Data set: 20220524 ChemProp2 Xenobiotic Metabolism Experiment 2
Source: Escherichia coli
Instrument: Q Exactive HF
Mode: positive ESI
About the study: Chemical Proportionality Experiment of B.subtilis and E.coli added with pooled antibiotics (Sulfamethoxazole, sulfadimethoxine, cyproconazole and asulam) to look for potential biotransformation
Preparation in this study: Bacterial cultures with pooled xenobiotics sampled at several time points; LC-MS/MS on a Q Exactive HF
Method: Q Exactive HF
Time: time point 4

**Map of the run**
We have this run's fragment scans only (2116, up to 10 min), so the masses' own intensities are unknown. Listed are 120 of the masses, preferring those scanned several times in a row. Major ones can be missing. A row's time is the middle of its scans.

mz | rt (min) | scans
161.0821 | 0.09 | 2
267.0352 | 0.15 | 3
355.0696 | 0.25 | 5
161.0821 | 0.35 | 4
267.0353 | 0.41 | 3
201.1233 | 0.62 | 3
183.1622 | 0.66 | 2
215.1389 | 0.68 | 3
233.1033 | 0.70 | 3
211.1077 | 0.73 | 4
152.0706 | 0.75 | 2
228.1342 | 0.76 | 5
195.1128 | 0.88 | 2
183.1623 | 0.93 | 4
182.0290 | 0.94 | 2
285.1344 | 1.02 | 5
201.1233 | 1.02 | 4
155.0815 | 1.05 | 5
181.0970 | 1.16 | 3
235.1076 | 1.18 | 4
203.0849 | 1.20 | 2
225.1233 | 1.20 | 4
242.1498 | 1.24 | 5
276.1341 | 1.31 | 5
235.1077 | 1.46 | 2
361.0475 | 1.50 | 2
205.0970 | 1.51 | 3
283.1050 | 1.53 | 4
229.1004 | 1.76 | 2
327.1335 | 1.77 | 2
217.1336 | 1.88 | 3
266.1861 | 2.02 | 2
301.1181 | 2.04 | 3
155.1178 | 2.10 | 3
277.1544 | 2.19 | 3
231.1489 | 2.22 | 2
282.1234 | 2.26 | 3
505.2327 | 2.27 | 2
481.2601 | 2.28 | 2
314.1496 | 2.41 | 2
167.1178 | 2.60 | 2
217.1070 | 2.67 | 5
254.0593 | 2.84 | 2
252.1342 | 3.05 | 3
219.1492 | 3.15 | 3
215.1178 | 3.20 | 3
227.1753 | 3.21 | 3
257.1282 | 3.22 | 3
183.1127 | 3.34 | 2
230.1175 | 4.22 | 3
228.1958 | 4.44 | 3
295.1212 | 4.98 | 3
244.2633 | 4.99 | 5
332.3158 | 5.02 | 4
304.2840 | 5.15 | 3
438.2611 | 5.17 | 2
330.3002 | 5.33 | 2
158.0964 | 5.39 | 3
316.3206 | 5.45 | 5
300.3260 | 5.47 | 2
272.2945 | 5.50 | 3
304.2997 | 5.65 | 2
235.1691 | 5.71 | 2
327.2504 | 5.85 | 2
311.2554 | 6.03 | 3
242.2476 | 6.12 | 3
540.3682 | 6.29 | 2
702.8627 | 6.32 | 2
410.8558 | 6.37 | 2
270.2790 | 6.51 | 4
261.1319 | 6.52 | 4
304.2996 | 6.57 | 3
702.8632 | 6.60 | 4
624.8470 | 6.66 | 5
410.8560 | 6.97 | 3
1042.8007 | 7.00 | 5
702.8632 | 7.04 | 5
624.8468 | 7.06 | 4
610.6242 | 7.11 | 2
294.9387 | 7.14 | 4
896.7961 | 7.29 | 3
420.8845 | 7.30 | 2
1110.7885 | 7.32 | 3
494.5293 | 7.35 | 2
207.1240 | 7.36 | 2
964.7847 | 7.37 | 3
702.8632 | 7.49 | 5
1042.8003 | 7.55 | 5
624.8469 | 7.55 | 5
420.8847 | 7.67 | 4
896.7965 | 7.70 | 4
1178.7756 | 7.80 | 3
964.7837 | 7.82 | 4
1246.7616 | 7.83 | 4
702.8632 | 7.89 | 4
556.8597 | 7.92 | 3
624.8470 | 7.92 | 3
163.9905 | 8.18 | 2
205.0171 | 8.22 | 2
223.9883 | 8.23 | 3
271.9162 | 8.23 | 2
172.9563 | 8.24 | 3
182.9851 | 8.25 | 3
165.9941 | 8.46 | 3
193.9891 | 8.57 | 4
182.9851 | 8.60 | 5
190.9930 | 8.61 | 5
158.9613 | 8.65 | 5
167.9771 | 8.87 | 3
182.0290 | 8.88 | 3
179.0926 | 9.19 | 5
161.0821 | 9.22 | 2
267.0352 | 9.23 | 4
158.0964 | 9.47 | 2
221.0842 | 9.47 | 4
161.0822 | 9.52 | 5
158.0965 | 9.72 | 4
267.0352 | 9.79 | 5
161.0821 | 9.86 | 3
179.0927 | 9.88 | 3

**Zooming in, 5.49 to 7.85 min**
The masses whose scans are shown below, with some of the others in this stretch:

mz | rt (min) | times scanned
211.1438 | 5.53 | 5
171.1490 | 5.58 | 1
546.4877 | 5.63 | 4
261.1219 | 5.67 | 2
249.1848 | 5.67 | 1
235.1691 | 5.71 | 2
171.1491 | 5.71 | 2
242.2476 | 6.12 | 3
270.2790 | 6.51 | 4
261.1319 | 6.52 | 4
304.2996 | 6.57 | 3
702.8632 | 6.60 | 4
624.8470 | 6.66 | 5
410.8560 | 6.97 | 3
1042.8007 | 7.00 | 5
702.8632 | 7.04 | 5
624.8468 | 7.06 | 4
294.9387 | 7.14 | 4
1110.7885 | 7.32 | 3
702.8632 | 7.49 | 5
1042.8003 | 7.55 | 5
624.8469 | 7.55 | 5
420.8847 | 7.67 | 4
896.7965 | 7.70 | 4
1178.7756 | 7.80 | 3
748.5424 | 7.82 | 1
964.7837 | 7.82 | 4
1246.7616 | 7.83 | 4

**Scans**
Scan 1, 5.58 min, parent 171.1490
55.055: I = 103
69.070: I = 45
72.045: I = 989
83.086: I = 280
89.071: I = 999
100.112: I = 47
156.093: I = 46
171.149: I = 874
C9H19N2O+; most likely C9H18N2O as [M+H]+. No structure assigned. Confidence 0.90.
Structure candidates for C9H18N2O [M+H]+, most likely first:
0.28 3-Cyclohexyl-1,1-dimethylurea, CN(C)C(=O)NC1CCCCC1
0.72 not listed
Peak formulas, by exact mass:
55.055: C4H7+
69.070: C5H9+
72.045: C3H6NO+
83.086: C6H11+
89.071: C3H9N2O+
100.112: C6H14N+
171.149: C9H19N2O+ precursor

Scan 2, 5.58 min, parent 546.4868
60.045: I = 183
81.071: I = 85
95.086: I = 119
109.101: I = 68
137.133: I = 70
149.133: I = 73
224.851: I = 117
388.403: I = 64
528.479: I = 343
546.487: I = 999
Best ion formula, uncertain: C35H64NO3+. Confidence 0.61.
Peak formulas, by exact mass:
60.045: C2H6NO+
81.071: C6H9+
95.086: C7H11+
109.101: C8H13+
137.133: C10H17+
149.133: C11H17+
528.479: C35H62NO2+
546.487: C35H64NO3+ precursor

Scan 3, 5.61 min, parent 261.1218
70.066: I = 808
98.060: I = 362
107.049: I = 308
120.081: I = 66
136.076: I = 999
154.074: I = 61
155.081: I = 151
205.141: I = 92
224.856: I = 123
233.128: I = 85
Low-mass fragments fit 155.081 C7H11N2O2+, 136.076 C8H10NO+, 120.081 C8H10N+, 107.049 C7H7O+, 98.060 C5H8NO+. Commonly read as 136.076 (tyrosine immonium), though other structures fit.

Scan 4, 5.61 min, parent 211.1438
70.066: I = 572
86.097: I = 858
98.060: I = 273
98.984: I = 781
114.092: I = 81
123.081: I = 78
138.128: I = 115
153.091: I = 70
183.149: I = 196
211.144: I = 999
[M+H]+ of C11H18N2O2; a weak lead is Cyclo(proline-leucine), CC(C)CC1NC(=O)C2CCCN2C1=O or something close to it. Confidence 0.58. Class: Carboxylic acids and derivatives.
Structure candidates for C11H18N2O2 [M+H]+, most likely first:
0.38 Cyclo(proline-leucine), CC(C)CC1NC(=O)C2CCCN2C1=O
0.04 CC(C)CC1C(=O)NC2CCCN2C1=O
0.58 not listed
Peak formulas, by exact mass:
70.066: C4H8N+
86.097: C5H12N+
98.060: C5H8NO+
114.092: C6H12NO+
123.081: C8H11O+
138.128: C9H16N+
153.091: C9H13O2+
183.149: C10H19N2O+
211.144: C11H19N2O2+ precursor

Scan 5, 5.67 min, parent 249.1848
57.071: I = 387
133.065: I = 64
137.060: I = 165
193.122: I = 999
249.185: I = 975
Likely 3',5'-Bis(tert-butyl)-4'-hydroxyacetophenone, CC(=O)c1cc(C(C)(C)C)c(O)c(C(C)(C)C)c1 (C16H24O2, [M+H]+). Confidence 0.76.
Structure candidates for C16H24O2 [M+H]+, most likely first:
0.76 3',5'-Bis(tert-butyl)-4'-hydroxyacetophenone, CC(=O)c1cc(C(C)(C)C)c(O)c(C(C)(C)C)c1
0.03 1-(3,5-ditert-butyl-2-hydroxyphenyl)ethanone, CC(=O)c1cc(C(C)(C)C)cc(C(C)(C)C)c1O
0.03 7-tert-butyl-2,2,8-trimethyl-3,4-dihydrochromen-6-ol, Cc1c2c(cc(O)c1C(C)(C)C)CCC(C)(C)O2
0.18 not listed
Peak formulas, by exact mass:
57.071: C4H9+
133.065: C9H9O+
137.060: C8H9O2+
193.122: C12H17O2+
249.185: C16H25O2+ precursor

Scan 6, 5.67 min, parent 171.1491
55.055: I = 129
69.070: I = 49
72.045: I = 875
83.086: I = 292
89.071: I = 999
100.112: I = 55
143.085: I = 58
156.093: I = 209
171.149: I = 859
C9H19N2O+; most likely C9H18N2O as [M+H]+. No structure assigned. Confidence 0.88.
Structure candidates for C9H18N2O [M+H]+, most likely first:
0.27 3-Cyclohexyl-1,1-dimethylurea, CN(C)C(=O)NC1CCCCC1
0.73 not listed
Peak formulas, by exact mass:
55.055: C4H7+
69.070: C5H9+
72.045: C3H6NO+
83.086: C6H11+
89.071: C3H9N2O+
100.112: C6H14N+
171.149: C9H19N2O+ precursor

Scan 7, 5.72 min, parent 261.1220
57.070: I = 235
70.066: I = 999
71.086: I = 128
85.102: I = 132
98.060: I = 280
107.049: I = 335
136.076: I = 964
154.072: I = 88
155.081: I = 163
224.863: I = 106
Low-mass fragments fit 155.081 C7H11N2O2+, 136.076 C8H10NO+, 107.049 C7H7O+, 98.060 C5H8NO+, 71.086 C5H11+, 57.070 C4H9+. Commonly read as 136.076 (tyrosine immonium), though other structures fit.

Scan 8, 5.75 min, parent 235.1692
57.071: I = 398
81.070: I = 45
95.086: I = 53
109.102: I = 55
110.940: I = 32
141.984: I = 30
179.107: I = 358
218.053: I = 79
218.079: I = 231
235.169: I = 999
Likely 3,5-Ditert-butyl-4-hydroxybenzaldehyde, CC(C)(C)c1cc(C=O)cc(C(C)(C)C)c1O (C15H22O2, [M+H]+). Confidence 0.83.
Structure candidates for C15H22O2 [M+H]+, most likely first:
0.83 3,5-Ditert-butyl-4-hydroxybenzaldehyde, CC(C)(C)c1cc(C=O)cc(C(C)(C)C)c1O
0.06 3,5-Di-tert-butylsalicylaldehyde, CC(C)(C)c1cc(C=O)c(O)c(C(C)(C)C)c1
0.11 not listed
Peak formulas, by exact mass:
57.071: C4H9+
81.070: C6H9+
95.086: C7H11+
109.102: C8H13+
179.107: C11H15O2+
235.169: C15H23O2+ precursor

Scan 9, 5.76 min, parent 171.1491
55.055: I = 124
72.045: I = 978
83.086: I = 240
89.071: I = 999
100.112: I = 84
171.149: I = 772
C9H19N2O+; most likely C9H18N2O as [M+H]+. No structure assigned. Confidence 0.90.
Structure candidates for C9H18N2O [M+H]+, most likely first:
0.28 3-Cyclohexyl-1,1-dimethylurea, CN(C)C(=O)NC1CCCCC1
0.72 not listed
Peak formulas, by exact mass:
55.055: C4H7+
72.045: C3H6NO+
83.086: C6H11+
89.071: C3H9N2O+
100.112: C6H14N+
171.149: C9H19N2O+ precursor

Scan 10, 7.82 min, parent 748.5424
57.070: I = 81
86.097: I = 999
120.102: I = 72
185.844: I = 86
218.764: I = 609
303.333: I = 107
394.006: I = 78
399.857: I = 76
Low-mass fragments fit 120.102 C5H14NO2+, 86.097 C5H12N+, 57.070 C4H9+. Commonly read as 86.097 (leucine or isoleucine immonium), though other structures fit.

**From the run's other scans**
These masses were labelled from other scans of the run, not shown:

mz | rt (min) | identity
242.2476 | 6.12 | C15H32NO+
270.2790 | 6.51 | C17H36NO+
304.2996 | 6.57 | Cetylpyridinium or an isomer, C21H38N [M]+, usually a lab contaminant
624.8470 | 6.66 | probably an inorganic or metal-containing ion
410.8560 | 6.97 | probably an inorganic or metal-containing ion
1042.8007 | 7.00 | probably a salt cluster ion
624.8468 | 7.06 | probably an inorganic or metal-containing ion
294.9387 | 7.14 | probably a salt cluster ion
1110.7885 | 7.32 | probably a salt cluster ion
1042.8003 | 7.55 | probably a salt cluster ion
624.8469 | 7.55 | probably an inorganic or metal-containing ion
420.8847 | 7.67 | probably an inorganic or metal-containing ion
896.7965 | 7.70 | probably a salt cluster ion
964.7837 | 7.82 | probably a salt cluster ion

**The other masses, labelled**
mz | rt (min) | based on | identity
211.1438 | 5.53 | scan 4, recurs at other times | tentatively Cyclo(proline-leucine) or an isomer, C11H18N2O2 [M+H]+ (perhaps background, or a peak's tail)
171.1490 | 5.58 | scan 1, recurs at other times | probably C9H18N2O [M+H]+ (perhaps background, or a peak's tail)
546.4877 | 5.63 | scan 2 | tentatively C35H64NO3+
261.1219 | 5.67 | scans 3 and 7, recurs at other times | unknown (perhaps background, or a peak's tail)
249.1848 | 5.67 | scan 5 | likely 3',5'-Bis(tert-butyl)-4'-hydroxyacetophenone, C16H24O2 [M+H]+, usually a lab contaminant
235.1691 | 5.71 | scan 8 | likely 3,5-Ditert-butyl-4-hydroxybenzaldehyde, C15H22O2 [M+H]+, usually a lab contaminant
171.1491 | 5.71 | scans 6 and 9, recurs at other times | probably C9H18N2O [M+H]+ (perhaps background, or a peak's tail)
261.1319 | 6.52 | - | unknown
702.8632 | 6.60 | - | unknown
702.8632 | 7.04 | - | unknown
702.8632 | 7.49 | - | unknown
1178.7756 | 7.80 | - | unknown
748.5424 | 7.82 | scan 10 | unknown
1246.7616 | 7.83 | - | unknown